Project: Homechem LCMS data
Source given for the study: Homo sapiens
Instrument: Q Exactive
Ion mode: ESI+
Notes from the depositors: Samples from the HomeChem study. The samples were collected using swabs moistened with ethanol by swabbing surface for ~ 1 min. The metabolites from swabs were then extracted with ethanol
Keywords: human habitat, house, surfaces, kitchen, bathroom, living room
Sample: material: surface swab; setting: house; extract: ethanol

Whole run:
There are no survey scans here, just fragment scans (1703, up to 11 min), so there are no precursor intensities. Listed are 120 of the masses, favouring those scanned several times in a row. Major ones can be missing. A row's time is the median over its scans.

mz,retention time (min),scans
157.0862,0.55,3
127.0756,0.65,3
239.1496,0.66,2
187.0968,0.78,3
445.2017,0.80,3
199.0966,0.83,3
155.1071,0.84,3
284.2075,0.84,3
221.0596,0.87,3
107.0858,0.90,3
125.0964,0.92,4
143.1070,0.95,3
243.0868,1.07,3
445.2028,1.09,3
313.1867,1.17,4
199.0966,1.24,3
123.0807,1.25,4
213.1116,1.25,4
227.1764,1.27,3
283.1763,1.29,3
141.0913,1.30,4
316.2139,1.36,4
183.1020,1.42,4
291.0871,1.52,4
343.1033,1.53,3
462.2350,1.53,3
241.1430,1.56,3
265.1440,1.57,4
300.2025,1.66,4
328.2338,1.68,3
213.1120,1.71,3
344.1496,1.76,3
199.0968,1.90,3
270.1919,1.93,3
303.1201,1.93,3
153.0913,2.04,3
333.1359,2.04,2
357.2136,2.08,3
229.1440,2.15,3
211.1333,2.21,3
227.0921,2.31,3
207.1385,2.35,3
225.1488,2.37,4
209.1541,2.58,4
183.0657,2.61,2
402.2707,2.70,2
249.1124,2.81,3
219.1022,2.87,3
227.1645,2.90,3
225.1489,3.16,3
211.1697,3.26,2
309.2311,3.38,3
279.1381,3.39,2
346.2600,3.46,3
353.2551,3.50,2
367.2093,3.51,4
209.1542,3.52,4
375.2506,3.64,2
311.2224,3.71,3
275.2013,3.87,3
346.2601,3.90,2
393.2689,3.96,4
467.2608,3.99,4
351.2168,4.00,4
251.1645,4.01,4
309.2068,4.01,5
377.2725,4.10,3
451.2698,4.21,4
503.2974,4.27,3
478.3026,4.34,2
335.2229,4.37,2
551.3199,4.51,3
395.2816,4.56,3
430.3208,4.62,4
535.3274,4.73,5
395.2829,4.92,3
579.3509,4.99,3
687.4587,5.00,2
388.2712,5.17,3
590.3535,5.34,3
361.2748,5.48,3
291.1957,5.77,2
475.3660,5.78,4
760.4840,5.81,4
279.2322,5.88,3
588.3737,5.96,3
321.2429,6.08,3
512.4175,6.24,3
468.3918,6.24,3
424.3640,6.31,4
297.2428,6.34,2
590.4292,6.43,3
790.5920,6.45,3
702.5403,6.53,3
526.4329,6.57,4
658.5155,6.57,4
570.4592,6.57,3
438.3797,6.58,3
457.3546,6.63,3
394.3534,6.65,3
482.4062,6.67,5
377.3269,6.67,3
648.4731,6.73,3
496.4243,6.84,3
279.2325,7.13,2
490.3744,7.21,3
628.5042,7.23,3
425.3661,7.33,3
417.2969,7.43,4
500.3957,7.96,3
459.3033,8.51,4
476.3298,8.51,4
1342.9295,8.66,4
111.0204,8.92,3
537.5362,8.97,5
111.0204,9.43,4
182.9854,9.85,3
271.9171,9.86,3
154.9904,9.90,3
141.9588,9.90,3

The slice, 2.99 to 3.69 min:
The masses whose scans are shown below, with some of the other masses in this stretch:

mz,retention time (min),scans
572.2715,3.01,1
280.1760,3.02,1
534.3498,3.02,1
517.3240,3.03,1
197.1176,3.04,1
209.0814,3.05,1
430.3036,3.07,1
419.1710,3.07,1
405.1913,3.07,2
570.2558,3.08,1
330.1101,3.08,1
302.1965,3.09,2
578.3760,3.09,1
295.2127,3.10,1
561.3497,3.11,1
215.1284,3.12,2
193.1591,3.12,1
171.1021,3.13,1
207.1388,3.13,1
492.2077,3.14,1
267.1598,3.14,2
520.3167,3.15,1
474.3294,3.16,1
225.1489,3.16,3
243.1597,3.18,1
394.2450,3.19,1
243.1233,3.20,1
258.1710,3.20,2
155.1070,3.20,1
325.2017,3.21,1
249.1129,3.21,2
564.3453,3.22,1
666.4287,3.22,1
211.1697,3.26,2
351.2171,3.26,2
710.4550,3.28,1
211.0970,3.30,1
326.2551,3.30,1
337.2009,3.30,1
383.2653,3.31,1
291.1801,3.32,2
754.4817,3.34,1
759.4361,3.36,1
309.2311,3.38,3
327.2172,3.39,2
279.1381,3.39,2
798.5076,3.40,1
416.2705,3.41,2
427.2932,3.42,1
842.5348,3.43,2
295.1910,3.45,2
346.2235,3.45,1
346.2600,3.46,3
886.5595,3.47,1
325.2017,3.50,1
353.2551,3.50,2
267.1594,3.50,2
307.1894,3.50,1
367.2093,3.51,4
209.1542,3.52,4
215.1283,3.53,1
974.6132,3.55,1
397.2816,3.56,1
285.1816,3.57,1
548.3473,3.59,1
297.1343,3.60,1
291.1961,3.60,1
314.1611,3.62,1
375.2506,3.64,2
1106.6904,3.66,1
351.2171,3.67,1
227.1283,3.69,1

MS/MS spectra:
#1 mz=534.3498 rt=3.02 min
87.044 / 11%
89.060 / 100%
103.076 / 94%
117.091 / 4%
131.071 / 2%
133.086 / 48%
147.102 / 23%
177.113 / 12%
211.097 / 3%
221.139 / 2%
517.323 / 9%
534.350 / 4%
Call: [M+NH4]+ of C23H48O12, probably COCCOCCOCCOCCOCCOCCOCCOCCOCCOCCOCCO. Confidence 0.71.
Chance of each structure for C23H48O12 [M+NH4]+:
  COCCOCCOCCOCCOCCOCCOCCOCCOCCOCCOCCO, p=0.71
  none of these, p=0.29
Annotated peaks:
  534.350: C23H52NO12+ (precursor)
  517.323: C23H49O12+ (NH3 lost)
  177.113: C8H17O4+
  147.102: C7H15O3+ (piece *CCOCCOCCOC)
  133.086: C6H13O3+
  117.091: C6H13O2+
  103.076: C5H11O2+ (piece *CCOCCOC)
  89.060: C4H9O2+
  87.044: C4H7O2+

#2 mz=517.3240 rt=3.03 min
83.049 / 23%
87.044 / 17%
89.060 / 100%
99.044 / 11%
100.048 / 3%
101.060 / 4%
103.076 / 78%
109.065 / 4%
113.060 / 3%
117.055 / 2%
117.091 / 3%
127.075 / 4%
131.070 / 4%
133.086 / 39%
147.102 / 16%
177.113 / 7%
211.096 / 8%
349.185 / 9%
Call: Comes out with scan 1, and the two masses fit one molecule, C23H48O12, as [M+NH4]+ there and [M+H]+ here. [M+H]+ of C23H48O12; best candidate, uncertain: COCCOCCOCCOCCOCCOCCOCCOCCOCCOCCOCCO. Confidence 0.67.
Chance of each structure for C23H48O12 [M+H]+:
  COCCOCCOCCOCCOCCOCCOCCOCCOCCOCCOCCO, p=0.67
  none of these, p=0.33
Annotated peaks:
  211.096: C11H15O4+
  177.113: C8H17O4+
  147.102: C7H15O3+
  133.086: C6H13O3+
  127.075: C7H11O2+
  103.076: C5H11O2+
  101.060: C5H9O2+
  99.044: C5H7O2+
  89.060: C4H9O2+
  87.044: C4H7O2+
  83.049: C5H7O+

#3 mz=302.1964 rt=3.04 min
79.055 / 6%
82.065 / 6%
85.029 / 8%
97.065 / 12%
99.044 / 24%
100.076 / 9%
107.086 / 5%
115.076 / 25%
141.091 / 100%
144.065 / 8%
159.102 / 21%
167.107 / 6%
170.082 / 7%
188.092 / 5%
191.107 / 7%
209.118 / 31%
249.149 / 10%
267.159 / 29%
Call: Likely formula C15H24O5 ([M+NH4]+, ion C15H28NO5+). Confidence 0.81.
Annotated peaks:
  267.159: C15H23O4+ (H2O + NH3 lost)
  249.149: C15H21O3+ (2 H2O + NH3 lost)
  209.118: C12H17O3+
  191.107: C12H15O2+
  188.092: C8H14NO4+ (C7H14O lost)
  170.082: C8H12NO3+ (C7H16O2 lost)
  167.107: C10H15O2+ (C5H13NO3 lost)
  159.102: C8H15O3+ (C7H13NO2 lost)
  141.091: C8H13O2+ (C7H15NO3 lost)
  115.076: C6H11O2+ (C9H17NO3 lost)
  107.086: C8H11+ (C7H17NO5 lost)
  99.044: C5H7O2+
  97.065: C6H9O+
  85.029: C4H5O2+
  79.055: C6H7+

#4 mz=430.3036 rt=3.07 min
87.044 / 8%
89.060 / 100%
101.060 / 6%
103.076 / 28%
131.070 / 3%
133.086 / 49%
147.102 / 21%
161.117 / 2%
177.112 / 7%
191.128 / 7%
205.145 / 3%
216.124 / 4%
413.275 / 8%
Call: Likely formula C19H40O9 ([M+NH4]+, ion C19H44NO9+). Confidence 0.98. Class: Organooxygen compounds.
Annotated peaks:
  413.275: C19H41O9+ (NH3 lost)
  191.128: C9H19O4+
  177.112: C8H17O4+
  147.102: C7H15O3+
  133.086: C6H13O3+
  103.076: C5H11O2+
  101.060: C5H9O2+
  89.060: C4H9O2+
  87.044: C4H7O2+

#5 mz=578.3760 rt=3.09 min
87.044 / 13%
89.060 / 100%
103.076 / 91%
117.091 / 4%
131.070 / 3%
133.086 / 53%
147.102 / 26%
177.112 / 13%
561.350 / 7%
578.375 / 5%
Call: [M+NH4]+ of C25H52O13, probably COCCOCCOCCOCCOCCOCCOCCOCCOCCOCCOCCOCCO. Confidence 0.70. Class: Organooxygen compounds.
Chance of each structure for C25H52O13 [M+NH4]+:
  COCCOCCOCCOCCOCCOCCOCCOCCOCCOCCOCCOCCO, p=0.70
  none of these, p=0.30
Annotated peaks:
  578.375: C25H56NO13+ (precursor)
  561.350: C25H53O13+ (NH3 lost)
  177.112: C8H17O4+
  147.102: C7H15O3+ (piece *CCOCCOCCOC)
  133.086: C6H13O3+
  117.091: C6H13O2+
  103.076: C5H11O2+ (piece *CCOCCOC)
  89.060: C4H9O2+
  87.044: C4H7O2+

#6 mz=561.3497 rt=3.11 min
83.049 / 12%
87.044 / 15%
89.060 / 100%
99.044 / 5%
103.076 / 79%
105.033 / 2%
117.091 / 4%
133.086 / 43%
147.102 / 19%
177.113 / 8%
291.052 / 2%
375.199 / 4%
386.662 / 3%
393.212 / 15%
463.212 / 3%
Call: Comes out with scan 5, and the two masses fit one molecule, C25H52O13, as [M+NH4]+ there and [M+H]+ here. [M+H]+ of C25H52O13; best candidate, uncertain: COCCOCCOCCOCCOCCOCCOCCOCCOCCOCCOCCOCCO. Confidence 0.62.
Chance of each structure for C25H52O13 [M+H]+:
  COCCOCCOCCOCCOCCOCCOCCOCCOCCOCCOCCOCCO, p=0.62
  none of these, p=0.38
Annotated peaks:
  177.113: C8H17O4+
  147.102: C7H15O3+
  133.086: C6H13O3+
  103.076: C5H11O2+
  99.044: C5H7O2+
  89.060: C4H9O2+
  87.044: C4H7O2+
  83.049: C5H7O+

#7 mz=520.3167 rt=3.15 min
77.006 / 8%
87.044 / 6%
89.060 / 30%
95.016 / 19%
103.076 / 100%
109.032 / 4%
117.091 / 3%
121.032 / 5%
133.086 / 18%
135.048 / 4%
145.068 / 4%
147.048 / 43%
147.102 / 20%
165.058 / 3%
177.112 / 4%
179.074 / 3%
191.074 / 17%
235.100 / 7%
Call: Tentative composition C22H50NO10S+. Confidence 0.85.
Annotated peaks:
  235.100: C10H19O4S+
  191.074: C8H15O3S+
  177.112: C8H17O4+
  147.102: C7H15O3+
  147.048: C6H11O2S+
  135.048: C5H11O2S+
  133.086: C6H13O3+
  121.032: C4H9O2S+
  109.032: C3H9O2S+
  103.076: C5H11O2+
  95.016: C2H7O2S+
  89.060: C4H9O2+
  87.044: C4H7O2+
  77.006: C2H5OS+

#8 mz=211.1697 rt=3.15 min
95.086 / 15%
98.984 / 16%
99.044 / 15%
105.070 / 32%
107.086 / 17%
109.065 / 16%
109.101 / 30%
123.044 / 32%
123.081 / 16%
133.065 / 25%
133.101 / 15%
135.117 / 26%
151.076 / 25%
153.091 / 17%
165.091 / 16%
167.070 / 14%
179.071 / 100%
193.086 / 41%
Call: Likely formula C13H22O2 ([M+H]+, ion C13H23O2+). Much of the strong signal is not assigned to this ion.

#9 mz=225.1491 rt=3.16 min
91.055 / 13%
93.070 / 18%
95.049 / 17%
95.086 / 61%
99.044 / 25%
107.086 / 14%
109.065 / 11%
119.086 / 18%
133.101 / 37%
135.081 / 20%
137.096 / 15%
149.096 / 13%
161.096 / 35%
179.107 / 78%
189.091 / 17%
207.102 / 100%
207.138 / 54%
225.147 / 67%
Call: Precursor loses H2O to 207.138, C2H6O to 179.107. Small ions: 149.096 C10H13O+, 137.096 C9H13O+, 135.081 C9H11O+, 133.101 C10H13+, 119.086 C9H11+, 109.065 C7H9O+, 107.086 C8H11+, 99.044 C5H7O2+, 95.086 C7H11+, 95.049 C6H7O+, 93.070 C7H9+, 91.055 C7H7+. Formula: undetermined. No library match.

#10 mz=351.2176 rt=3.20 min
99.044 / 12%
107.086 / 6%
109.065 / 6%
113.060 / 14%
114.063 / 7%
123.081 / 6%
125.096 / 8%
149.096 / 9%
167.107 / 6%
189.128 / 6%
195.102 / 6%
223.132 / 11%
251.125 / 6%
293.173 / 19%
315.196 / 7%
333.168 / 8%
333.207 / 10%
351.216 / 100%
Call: Composition C20H31O5+; not identified further. Confidence 1.00.
Annotated peaks:
  351.216: C20H31O5+ (precursor)
  333.207: C20H29O4+ (H2O lost)
  315.196: C20H27O3+ (2 H2O lost)
  195.102: C11H15O3+ (C9H16O2 lost)
  189.128: C13H17O+ (C7H14O4 lost)
  167.107: C10H15O2+ (C10H16O3 lost)
  149.096: C10H13O+
  125.096: C8H13O+
  123.081: C8H11O+
  113.060: C6H9O2+
  109.065: C7H9O+
  107.086: C8H11+
  99.044: C5H7O2+

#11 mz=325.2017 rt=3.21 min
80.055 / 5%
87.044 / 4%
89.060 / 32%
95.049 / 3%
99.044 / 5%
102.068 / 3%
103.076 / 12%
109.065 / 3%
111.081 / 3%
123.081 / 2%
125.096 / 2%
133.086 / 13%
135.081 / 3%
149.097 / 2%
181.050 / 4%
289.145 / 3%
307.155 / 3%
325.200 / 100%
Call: Likely formula C18H28O5 ([M+H]+, ion C18H29O5+). A better scan would help confirm this. Confidence 0.82.
Annotated peaks:
  325.200: C18H29O5+ (precursor)
  181.050: C9H9O4+ (C9H20O lost)
  149.097: C10H13O+ (C8H16O4 lost)
  135.081: C9H11O+ (C9H18O4 lost)
  125.096: C8H13O+
  123.081: C8H11O+
  111.081: C7H11O+
  109.065: C7H9O+
  103.076: C5H11O2+
  99.044: C5H7O2+
  95.049: C6H7O+
  87.044: C4H7O2+

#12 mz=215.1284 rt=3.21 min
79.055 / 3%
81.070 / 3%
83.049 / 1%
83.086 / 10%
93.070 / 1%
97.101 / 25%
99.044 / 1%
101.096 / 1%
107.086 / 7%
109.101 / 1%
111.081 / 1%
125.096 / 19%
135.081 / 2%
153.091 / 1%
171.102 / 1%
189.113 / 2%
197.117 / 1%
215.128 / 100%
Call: [M+H]+ of C11H18O4; best candidate, uncertain: Ethylene azelate, O=C1CCCCCCCC(=O)OCCO1. Confidence 0.52.
Chance of each structure:
  Ethylene azelate, O=C1CCCCCCCC(=O)OCCO1 as [M+H]+, p=0.52
  9-(2-hydroxyethoxy)-9-oxononanoic acid, O=C(O)CCCCCCCC(=O)OCCO as [M+H-H2O]+ (in silico), p=0.05
  none of these, p=0.43
Annotated peaks:
  215.128: C11H19O4+ (precursor)
  197.117: C11H17O3+ (H2O lost)
  189.113: C9H17O4+ (C2H2 lost)
  171.102: C9H15O3+ (C2H4O lost)
  153.091: C9H13O2+ (C2H6O2 lost)
  135.081: C9H11O+
  125.096: C8H13O+ (C3H6O3 lost)
  109.101: C8H13+ (C3H6O4 lost)
  107.086: C8H11+ (C3H8O4 lost)
  99.044: C5H7O2+ (C6H12O2 lost)
  97.101: C7H13+ (C4H6O4 lost)
  93.070: C7H9+ (C4H10O4 lost)
  83.086: C6H11+ (C5H8O4 lost)
  83.049: C5H7O+ (C6H12O3 lost)
  81.070: C6H9+ (C5H10O4 lost)
  79.055: C6H7+ (C5H12O4 lost)

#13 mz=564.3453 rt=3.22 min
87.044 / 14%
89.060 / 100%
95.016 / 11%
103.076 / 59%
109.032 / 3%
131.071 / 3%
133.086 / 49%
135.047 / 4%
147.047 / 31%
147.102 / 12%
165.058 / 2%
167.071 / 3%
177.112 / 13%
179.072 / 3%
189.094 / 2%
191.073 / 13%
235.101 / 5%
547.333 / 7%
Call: Small ions: 147.102 C7H15O3+, 133.086 C6H13O3+, 103.076 C5H11O2+, 89.060 C4H9O2+, 87.044 C4H7O2+. Possible markers: 133.086 (polyethylene glycol unit), 89.060 (polyethylene glycol unit). Formula: undetermined. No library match.

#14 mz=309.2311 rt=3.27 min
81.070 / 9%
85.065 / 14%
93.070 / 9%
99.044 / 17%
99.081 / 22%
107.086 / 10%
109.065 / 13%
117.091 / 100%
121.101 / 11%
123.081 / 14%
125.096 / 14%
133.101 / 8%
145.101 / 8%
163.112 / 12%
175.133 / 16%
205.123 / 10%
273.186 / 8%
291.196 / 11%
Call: Small ions: 145.101 C11H13+, 133.101 C10H13+, 121.101 C9H13+, 117.091 C6H13O2+, 109.065 C7H9O+, 107.086 C8H11+, 99.081 C6H11O+, 99.044 C5H7O2+, 93.070 C7H9+, 85.065 C5H9O+, 81.070 C6H9+. Formula: undetermined. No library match.

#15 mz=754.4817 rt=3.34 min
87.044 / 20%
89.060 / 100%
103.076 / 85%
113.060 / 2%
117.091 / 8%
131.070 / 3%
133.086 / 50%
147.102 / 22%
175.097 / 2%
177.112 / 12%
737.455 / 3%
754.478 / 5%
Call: Likely formula C33H68O17 ([M+NH4]+, ion C33H72NO17+). Confidence 0.94.
Chance of each structure for C33H68O17 [M+NH4]+:
  COCCOCCOCCOCCOCCOCCOCCOCCOCCOCCOCCOCCOCCOCCOCCOCCO, p=0.48
  none of these, p=0.52
Annotated peaks:
  754.478: C33H72NO17+ (precursor)
  177.112: C8H17O4+
  147.102: C7H15O3+
  133.086: C6H13O3+
  117.091: C6H13O2+
  103.076: C5H11O2+
  89.060: C4H9O2+
  87.044: C4H7O2+

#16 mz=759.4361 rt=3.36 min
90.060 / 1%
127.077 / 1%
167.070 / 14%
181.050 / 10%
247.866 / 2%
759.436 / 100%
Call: Appears at about the same time as scan 15, and together they fit one molecule, C33H68O17, as [M+NH4]+ there and [M+Na]+ here. So this ion is probably C33H68NaO17+.
Annotated peaks:
  759.436: C33H68NaO17+ (precursor)
  181.050: C9H9O4+
  167.070: C9H11O3+

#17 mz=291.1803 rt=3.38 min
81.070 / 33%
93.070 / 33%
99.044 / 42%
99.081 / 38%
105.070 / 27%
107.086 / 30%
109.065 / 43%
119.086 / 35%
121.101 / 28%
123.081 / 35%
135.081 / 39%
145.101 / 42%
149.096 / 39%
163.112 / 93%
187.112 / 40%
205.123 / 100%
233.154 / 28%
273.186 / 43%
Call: Likely formula C14H26O6 ([M+H]+, ion C14H27O6+). A better scan would help confirm this. Confidence 0.72.
Annotated peaks:
  205.123: C13H17O2+
  187.112: C13H15O+
  163.112: C11H15O+
  149.096: C10H13O+
  145.101: C11H13+
  135.081: C9H11O+
  123.081: C8H11O+
  121.101: C9H13+
  119.086: C9H11+
  109.065: C7H9O+
  107.086: C8H11+
  105.070: C8H9+
  99.081: C6H11O+ (C8H16O5 lost)
  99.044: C5H7O2+ (C9H20O4 lost)
  93.070: C7H9+
  81.070: C6H9+

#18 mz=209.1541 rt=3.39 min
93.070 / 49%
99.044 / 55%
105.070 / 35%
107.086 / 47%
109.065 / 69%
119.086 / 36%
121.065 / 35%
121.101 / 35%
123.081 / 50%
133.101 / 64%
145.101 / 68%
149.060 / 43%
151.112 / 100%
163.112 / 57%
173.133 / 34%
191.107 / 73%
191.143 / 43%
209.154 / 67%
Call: Likely formula C13H20O2 ([M+H]+, ion C13H21O2+). Confidence 0.82.
Annotated peaks:
  209.154: C13H21O2+ (precursor)
  191.143: C13H19O+ (H2O lost)
  173.133: C13H17+ (2 H2O lost)
  163.112: C11H15O+ (C2H6O lost)
  151.112: C10H15O+ (C3H6O lost)
  145.101: C11H13+
  133.101: C10H13+ (C3H8O2 lost)
  123.081: C8H11O+ (C5H10O lost)
  121.101: C9H13+ (C4H8O2 lost)
  121.065: C8H9O+ (C5H12O lost)
  119.086: C9H11+ (C4H10O2 lost)
  109.065: C7H9O+ (C6H12O lost)
  107.086: C8H11+ (C5H10O2 lost)
  105.070: C8H9+ (C5H12O2 lost)
  99.044: C5H7O2+ (C8H14 lost)
  93.070: C7H9+ (C6H12O2 lost)

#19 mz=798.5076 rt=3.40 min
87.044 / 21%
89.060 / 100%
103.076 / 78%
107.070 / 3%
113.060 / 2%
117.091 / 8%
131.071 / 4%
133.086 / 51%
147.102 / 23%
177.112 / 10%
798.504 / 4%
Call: Likely formula C35H72O18 ([M+NH4]+, ion C35H76NO18+). Confidence 0.93.
Chance of each structure for C35H72O18 [M+NH4]+:
  COCCOCCOCCOCCOCCOCCOCCOCCOCCOCCOCCOCCOCCOCCOCCOCCOCCO, p=0.45
  COCCOCCOCCOCCOCC(COCCOCCOCCOCCOC)(COCCOCCOCCOCCOC)COCC(O)CO, p=0.04
  none of these, p=0.51
Annotated peaks:
  798.504: C35H76NO18+ (precursor)
  177.112: C8H17O4+
  147.102: C7H15O3+
  133.086: C6H13O3+
  131.071: C6H11O3+
  117.091: C6H13O2+
  103.076: C5H11O2+
  89.060: C4H9O2+
  87.044: C4H7O2+

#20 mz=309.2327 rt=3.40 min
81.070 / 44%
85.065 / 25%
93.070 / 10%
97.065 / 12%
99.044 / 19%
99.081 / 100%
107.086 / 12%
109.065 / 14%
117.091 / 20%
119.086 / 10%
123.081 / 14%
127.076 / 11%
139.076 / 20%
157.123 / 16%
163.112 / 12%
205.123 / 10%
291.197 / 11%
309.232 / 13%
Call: Small ions: 119.086 C9H11+, 109.065 C7H9O+, 107.086 C8H11+, 99.081 C6H11O+, 99.044 C5H7O2+, 97.065 C6H9O+, 93.070 C7H9+, 85.065 C5H9O+, 81.070 C6H9+. Formula: undetermined. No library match.

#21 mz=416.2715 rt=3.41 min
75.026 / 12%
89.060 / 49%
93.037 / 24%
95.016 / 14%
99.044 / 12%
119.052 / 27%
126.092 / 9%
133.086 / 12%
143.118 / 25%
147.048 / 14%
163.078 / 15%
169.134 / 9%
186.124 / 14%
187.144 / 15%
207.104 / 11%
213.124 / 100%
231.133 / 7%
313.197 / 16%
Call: Small ions: 169.134 C9H17N2O+, 143.118 C7H15N2O+, 133.086 C6H13O3+, 126.092 C7H12NO+, 99.044 C5H7O2+, 89.060 C4H9O2+. Possible markers: 89.060 (polyethylene glycol unit). Formula: undetermined. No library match.

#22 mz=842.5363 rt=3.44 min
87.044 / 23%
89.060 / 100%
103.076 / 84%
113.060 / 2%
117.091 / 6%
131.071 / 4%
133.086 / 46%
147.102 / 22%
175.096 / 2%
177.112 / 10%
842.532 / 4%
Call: Likely formula C37H76O19 ([M+NH4]+, ion C37H80NO19+). Confidence 0.83.
Chance of each structure for C37H76O19 [M+NH4]+:
  COCCOCCOCCOCCOCCOCCOCCOCCOCCOCCOCCOCCOCCOCCOCCOCCOCCOCCO, p=0.49
  none of these, p=0.51
Annotated peaks:
  842.532: C37H80NO19+ (precursor)
  177.112: C8H17O4+
  147.102: C7H15O3+
  133.086: C6H13O3+
  117.091: C6H13O2+
  103.076: C5H11O2+
  89.060: C4H9O2+
  87.044: C4H7O2+

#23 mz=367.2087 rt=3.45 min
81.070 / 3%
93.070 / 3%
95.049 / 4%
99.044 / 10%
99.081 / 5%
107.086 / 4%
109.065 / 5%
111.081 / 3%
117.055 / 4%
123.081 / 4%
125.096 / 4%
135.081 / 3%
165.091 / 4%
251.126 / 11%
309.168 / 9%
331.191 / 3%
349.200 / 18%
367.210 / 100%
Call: Likely formula C18H32O6 ([M+Na]+, ion C18H32NaO6+). A better scan would help confirm this. Confidence 0.84.
Chance of each structure for C18H32O6 [M+Na]+:
  delta14-9-PhytoF, CCC(O)C=CC(O)C1CC(O)C(CCCCCCCC(=O)O)O1, p=0.05
  delta10-13-PhytoF, CCC1OC(C(O)C=CC(O)CCCCCCCC(=O)O)CC1O, p=0.04
  none of these, p=0.91
Annotated peaks:
  367.210: C18H32NaO6+ (precursor)
  349.200: C18H30NaO5+ (H2O lost)
  309.168: C15H26NaO5+ (C3H6O lost)
  251.126: C12H20NaO4+ (C6H12O2 lost)
  165.091: C10H13O2+
  135.081: C9H11O+
  125.096: C8H13O+
  123.081: C8H11O+
  117.055: C5H9O3+
  111.081: C7H11O+
  109.065: C7H9O+
  107.086: C8H11+
  99.081: C6H11O+
  99.044: C5H7O2+
  95.049: C6H7O+
  93.070: C7H9+
  81.070: C6H9+

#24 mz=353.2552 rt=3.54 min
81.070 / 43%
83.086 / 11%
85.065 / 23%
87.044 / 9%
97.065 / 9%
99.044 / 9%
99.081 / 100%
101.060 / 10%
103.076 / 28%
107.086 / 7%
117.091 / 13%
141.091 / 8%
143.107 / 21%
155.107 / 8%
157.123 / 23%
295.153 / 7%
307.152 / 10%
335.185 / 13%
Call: Likely formula C17H36O7 ([M+H]+, ion C17H37O7+). A better scan would help confirm this. Confidence 0.75.
Annotated peaks:
  157.123: C9H17O2+
  155.107: C9H15O2+
  143.107: C8H15O2+
  141.091: C8H13O2+
  117.091: C6H13O2+
  107.086: C8H11+
  103.076: C5H11O2+
  101.060: C5H9O2+
  99.081: C6H11O+
  99.044: C5H7O2+
  97.065: C6H9O+
  87.044: C4H7O2+
  85.065: C5H9O+
  83.086: C6H11+
  81.070: C6H9+

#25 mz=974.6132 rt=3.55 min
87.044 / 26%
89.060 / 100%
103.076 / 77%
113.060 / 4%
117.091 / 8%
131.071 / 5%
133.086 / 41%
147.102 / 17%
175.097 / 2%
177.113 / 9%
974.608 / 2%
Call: Likely formula C43H88O22 ([M+NH4]+, ion C43H92NO22+). Confidence 0.89.
Chance of each structure for C43H88O22 [M+NH4]+:
  COCCOCCOCCOCCOCCOCCOCCOCCOCCOCCOCCOCCOCCOCCOCCOCCOCCOCCOCCOCCOCCO, p=0.44
  none of these, p=0.56
Annotated peaks:
  974.608: C43H92NO22+ (precursor)
  177.113: C8H17O4+
  147.102: C7H15O3+
  133.086: C6H13O3+
  131.071: C6H11O3+
  117.091: C6H13O2+
  113.060: C6H9O2+
  103.076: C5H11O2+
  89.060: C4H9O2+
  87.044: C4H7O2+

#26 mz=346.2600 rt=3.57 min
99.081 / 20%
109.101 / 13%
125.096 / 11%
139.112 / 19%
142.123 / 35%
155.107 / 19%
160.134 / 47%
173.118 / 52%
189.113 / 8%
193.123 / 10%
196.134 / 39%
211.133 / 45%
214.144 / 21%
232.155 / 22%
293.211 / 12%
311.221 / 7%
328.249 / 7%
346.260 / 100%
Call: Likely formula C18H35NO5 ([M+H]+, ion C18H36NO5+). Confidence 0.89.
Annotated peaks:
  346.260: C18H36NO5+ (precursor)
  328.249: C18H34NO4+ (H2O lost)
  311.221: C18H31O4+ (H2O + NH3 lost)
  293.211: C18H29O3+ (2 H2O + NH3 lost)
  232.155: C11H22NO4+ (C7H14O lost)
  214.144: C11H20NO3+ (C7H16O2 lost)
  189.113: C9H17O4+ (C9H19NO lost)
  173.118: C9H17O3+ (C9H19NO2 lost)
  160.134: C8H18NO2+ (C10H18O3 lost)
  155.107: C9H15O2+ (C9H21NO3 lost)
  142.123: C8H16NO+
  139.112: C9H15O+
  125.096: C8H13O+
  109.101: C8H13+
  99.081: C6H11O+

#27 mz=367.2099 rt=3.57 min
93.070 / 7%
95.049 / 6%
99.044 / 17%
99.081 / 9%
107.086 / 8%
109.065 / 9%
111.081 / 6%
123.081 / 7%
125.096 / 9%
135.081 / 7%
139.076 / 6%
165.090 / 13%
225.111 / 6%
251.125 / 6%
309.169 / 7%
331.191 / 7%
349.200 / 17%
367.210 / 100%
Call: Tentative composition C18H32NaO6+. A better scan would help confirm this. Confidence 0.82.
Annotated peaks:
  367.210: C18H32NaO6+ (precursor)
  349.200: C18H30NaO5+ (H2O lost)
  309.169: C15H26NaO5+ (C3H6O lost)
  251.125: C12H20NaO4+ (C6H12O2 lost)
  165.090: C8H14NaO2+
  139.076: C8H11O2+
  135.081: C9H11O+
  125.096: C8H13O+
  123.081: C8H11O+
  111.081: C7H11O+
  109.065: C7H9O+
  107.086: C8H11+
  99.081: C6H11O+
  99.044: C5H7O2+
  95.049: C6H7O+
  93.070: C7H9+

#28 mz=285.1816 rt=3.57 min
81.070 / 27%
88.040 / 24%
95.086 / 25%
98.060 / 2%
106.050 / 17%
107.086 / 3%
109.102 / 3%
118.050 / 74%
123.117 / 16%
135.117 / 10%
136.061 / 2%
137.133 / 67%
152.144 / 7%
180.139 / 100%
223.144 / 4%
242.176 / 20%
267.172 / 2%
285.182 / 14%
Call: Composition C14H25N2O4+; not identified further. Confidence 0.99.
Annotated peaks:
  285.182: C14H25N2O4+ (precursor)
  242.176: C13H24NO3+ (HNCO lost)
  223.144: C12H19N2O2+ (C2H6O2 lost)
  180.139: C11H18NO+ (C3H7NO3 lost)
  152.144: C10H18N+ (C4H7NO4 lost)
  137.133: C10H17+ (C4H8N2O4 lost)
  135.117: C10H15+ (C4H10N2O4 lost)
  123.117: C9H15+ (C5H10N2O4 lost)
  118.050: C4H8NO3+ (C10H17NO lost)
  106.050: C3H8NO3+ (C11H17NO lost)
  95.086: C7H11+ (C7H14N2O4 lost)
  88.040: C3H6NO2+ (C11H19NO2 lost)
  81.070: C6H9+

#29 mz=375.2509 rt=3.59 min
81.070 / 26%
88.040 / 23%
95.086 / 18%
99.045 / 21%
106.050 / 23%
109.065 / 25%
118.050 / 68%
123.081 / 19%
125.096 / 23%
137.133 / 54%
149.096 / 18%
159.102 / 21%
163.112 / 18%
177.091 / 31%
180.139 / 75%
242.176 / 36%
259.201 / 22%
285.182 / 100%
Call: Likely formula C18H34N2O6 ([M+H]+, ion C18H35N2O6+). A better scan would help confirm this. Confidence 0.86.
Annotated peaks:
  285.182: C14H25N2O4+ (C4H10O2 lost)
  259.201: C13H27N2O3+ (C5H8O3 lost)
  242.176: C13H24NO3+ (C5H11NO3 lost)
  180.139: C11H18NO+ (C7H17NO5 lost)
  177.091: C11H13O2+
  163.112: C11H15O+
  159.102: C8H15O3+
  149.096: C10H13O+
  137.133: C10H17+
  125.096: C8H13O+
  123.081: C8H11O+
  118.050: C4H8NO3+
  109.065: C7H9O+
  106.050: C3H8NO3+
  99.045: C5H7O2+
  95.086: C7H11+
  88.040: C3H6NO2+
  81.070: C6H9+

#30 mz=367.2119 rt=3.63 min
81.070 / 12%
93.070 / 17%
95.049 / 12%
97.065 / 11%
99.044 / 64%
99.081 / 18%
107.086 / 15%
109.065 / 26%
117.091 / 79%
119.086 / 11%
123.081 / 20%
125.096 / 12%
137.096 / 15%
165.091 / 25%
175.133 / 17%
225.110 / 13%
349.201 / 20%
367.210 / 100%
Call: Tentative composition C20H31O6+. A better scan would help confirm this. Confidence 0.90.
Annotated peaks:
  367.210: C20H31O6+ (precursor)
  349.201: C20H29O5+ (H2O lost)
  175.133: C9H19O3+ (C11H12O3 lost)
  165.091: C10H13O2+
  137.096: C9H13O+
  125.096: C8H13O+
  123.081: C8H11O+
  119.086: C9H11+
  117.091: C6H13O2+
  109.065: C7H9O+
  107.086: C8H11+
  99.081: C6H11O+
  99.044: C5H7O2+
  97.065: C6H9O+
  95.049: C6H7O+
  93.070: C7H9+
  81.070: C6H9+

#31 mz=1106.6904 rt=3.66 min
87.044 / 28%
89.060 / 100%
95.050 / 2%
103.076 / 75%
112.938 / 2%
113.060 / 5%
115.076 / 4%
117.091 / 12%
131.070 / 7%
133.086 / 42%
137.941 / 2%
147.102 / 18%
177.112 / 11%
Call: [M+NH4]+ of C49H100O25; best candidate, uncertain: COCCOCCOCCOCCOCCOCCOCCOCCOCCOCCOCCOCCOCCOCCOCCOCCOCCOCCOCCOCCOCCOCCOCCOCCO. Confidence 0.66.
Chance of each structure for C49H100O25 [M+NH4]+:
  COCCOCCOCCOCCOCCOCCOCCOCCOCCOCCOCCOCCOCCOCCOCCOCCOCCOCCOCCOCCOCCOCCOCCOCCO, p=0.66
  none of these, p=0.34
Annotated peaks:
  177.112: C8H17O4+
  147.102: C7H15O3+
  133.086: C6H13O3+
  131.070: C6H11O3+
  117.091: C6H13O2+
  113.060: C6H9O2+
  103.076: C5H11O2+
  89.060: C4H9O2+
  87.044: C4H7O2+

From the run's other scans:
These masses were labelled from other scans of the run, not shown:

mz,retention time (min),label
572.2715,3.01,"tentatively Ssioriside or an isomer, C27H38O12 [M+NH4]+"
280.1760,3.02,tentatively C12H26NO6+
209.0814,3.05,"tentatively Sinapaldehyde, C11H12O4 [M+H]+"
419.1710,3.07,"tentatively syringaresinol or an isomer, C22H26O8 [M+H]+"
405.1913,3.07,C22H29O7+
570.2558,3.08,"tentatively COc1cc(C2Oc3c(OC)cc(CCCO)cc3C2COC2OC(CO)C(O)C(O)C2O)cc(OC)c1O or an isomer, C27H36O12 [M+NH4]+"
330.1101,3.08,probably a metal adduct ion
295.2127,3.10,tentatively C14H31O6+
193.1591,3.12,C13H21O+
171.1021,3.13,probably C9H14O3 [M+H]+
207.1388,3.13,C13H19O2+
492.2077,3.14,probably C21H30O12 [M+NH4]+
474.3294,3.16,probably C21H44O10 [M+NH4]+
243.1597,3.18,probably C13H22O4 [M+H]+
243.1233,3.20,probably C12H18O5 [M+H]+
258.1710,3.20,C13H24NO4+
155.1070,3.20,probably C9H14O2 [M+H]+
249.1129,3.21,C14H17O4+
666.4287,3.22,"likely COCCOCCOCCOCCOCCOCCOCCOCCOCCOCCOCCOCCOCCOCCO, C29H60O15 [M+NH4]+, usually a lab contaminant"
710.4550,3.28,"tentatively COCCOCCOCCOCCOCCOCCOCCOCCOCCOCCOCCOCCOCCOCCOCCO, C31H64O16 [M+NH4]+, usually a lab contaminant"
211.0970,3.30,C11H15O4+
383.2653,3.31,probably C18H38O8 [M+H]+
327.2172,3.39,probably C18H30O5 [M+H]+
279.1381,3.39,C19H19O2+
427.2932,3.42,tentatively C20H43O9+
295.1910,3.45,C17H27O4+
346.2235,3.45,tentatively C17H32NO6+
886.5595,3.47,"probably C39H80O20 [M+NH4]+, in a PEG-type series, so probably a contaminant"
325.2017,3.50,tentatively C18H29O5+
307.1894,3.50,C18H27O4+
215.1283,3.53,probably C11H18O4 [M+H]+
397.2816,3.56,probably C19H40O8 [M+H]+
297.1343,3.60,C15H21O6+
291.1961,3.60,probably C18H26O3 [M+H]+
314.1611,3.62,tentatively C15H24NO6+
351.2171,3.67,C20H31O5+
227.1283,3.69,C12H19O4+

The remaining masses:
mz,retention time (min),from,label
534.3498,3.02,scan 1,"likely COCCOCCOCCOCCOCCOCCOCCOCCOCCOCCOCCO, C23H48O12 [M+NH4]+, usually a lab contaminant"
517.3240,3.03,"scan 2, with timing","probably [M+H]+ of the molecule that gives 534.3498 (likely COCCOCCOCCOCCOCCOCCOCCOCCOCCOCCOCCO), usually a lab contaminant"
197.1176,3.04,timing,"probably [M+H-H2O]+ of the molecule that gives 215.1284 (tentatively Ethylene azelate), usually a lab contaminant"
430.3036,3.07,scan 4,probably C19H40O9 [M+NH4]+
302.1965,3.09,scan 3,probably C15H24O5 [M+NH4]+
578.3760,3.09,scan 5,"likely COCCOCCOCCOCCOCCOCCOCCOCCOCCOCCOCCOCCO, C25H52O13 [M+NH4]+, usually a lab contaminant"
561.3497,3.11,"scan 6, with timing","probably [M+H]+ of the molecule that gives 578.3760 (likely COCCOCCOCCOCCOCCOCCOCCOCCOCCOCCOCCOCCO), usually a lab contaminant"
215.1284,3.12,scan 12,"tentatively Ethylene azelate, C11H18O4 [M+H]+, usually a lab contaminant"
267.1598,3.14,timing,probably [M+H-H2O]+ of the molecule that gives 302.1965 (C15H24O5)
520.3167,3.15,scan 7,tentatively C22H50NO10S+
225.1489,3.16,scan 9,unlabelled
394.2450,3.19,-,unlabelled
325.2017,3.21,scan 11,probably C18H28O5 [M+H]+
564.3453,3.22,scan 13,unlabelled
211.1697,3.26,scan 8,probably C13H22O2 [M+H]+ (the spectrum may be mixed)
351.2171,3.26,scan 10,C20H31O5+
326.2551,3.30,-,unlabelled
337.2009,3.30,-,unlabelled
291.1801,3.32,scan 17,probably C14H26O6 [M+H]+
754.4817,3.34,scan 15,"probably C33H68O17 [M+NH4]+, in a PEG-type series, so probably a contaminant"
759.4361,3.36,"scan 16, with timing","probably [M+Na]+ of the molecule that gives 754.4817 (C33H68O17), in a PEG-type series, so probably a contaminant"
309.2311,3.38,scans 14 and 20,unlabelled
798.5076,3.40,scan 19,"probably C35H72O18 [M+NH4]+, in a PEG-type series, so probably a contaminant"
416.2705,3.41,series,"likely a PEG-type polymer or detergent, one of a series with steps of C2H4O"
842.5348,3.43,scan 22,"probably C37H76O19 [M+NH4]+, in a PEG-type series, so probably a contaminant"
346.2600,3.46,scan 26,probably C18H35NO5 [M+H]+
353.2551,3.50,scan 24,probably C17H36O7 [M+H]+
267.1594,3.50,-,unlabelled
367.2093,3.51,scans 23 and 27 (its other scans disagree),probably C18H32O6 [M+Na]+
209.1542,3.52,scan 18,probably C13H20O2 [M+H]+
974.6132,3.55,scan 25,"probably C43H88O22 [M+NH4]+, in a PEG-type series, so probably a contaminant"
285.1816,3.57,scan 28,C14H25N2O4+
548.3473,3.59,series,"likely a PEG-type polymer or detergent, one of a series with steps of C2H4O"
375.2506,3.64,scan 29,probably C18H34N2O6 [M+H]+
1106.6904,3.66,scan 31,"tentatively COCCOCCOCCOCCOCCOCCOCCOCCOCCOCCOCCOCCOCCOCCOCCOCCOCCOCCOCCOCCOCCOCCOCCOCCO, C49H100O25 [M+NH4]+, usually a lab contaminant"

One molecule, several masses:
- At 3.02 min, 2 masses probably come from one molecule, likely COCCOCCOCCOCCOCCOCCOCCOCCOCCOCCOCCO (C23H48O12), usually a lab contaminant: 534.3498 [M+NH4]+ and 517.3240 [M+H]+.
- At 3.09 min, 2 masses probably come from one molecule, C15H24O5: 302.1965 [M+NH4]+ and 267.1598 [M+H-H2O]+.
- At 3.09 min, 2 masses probably come from one molecule, likely COCCOCCOCCOCCOCCOCCOCCOCCOCCOCCOCCOCCO (C25H52O13), usually a lab contaminant: 578.3760 [M+NH4]+ and 561.3497 [M+H]+.
- At 3.12 min, 2 masses probably come from one molecule, tentatively Ethylene azelate (C11H18O4), usually a lab contaminant: 215.1284 [M+H]+ and 197.1176 [M+H-H2O]+.
- At 3.34 min, 2 masses probably come from one molecule, C33H68O17, in a PEG-type series, so probably a contaminant: 754.4817 [M+NH4]+ and 759.4361 [M+Na]+.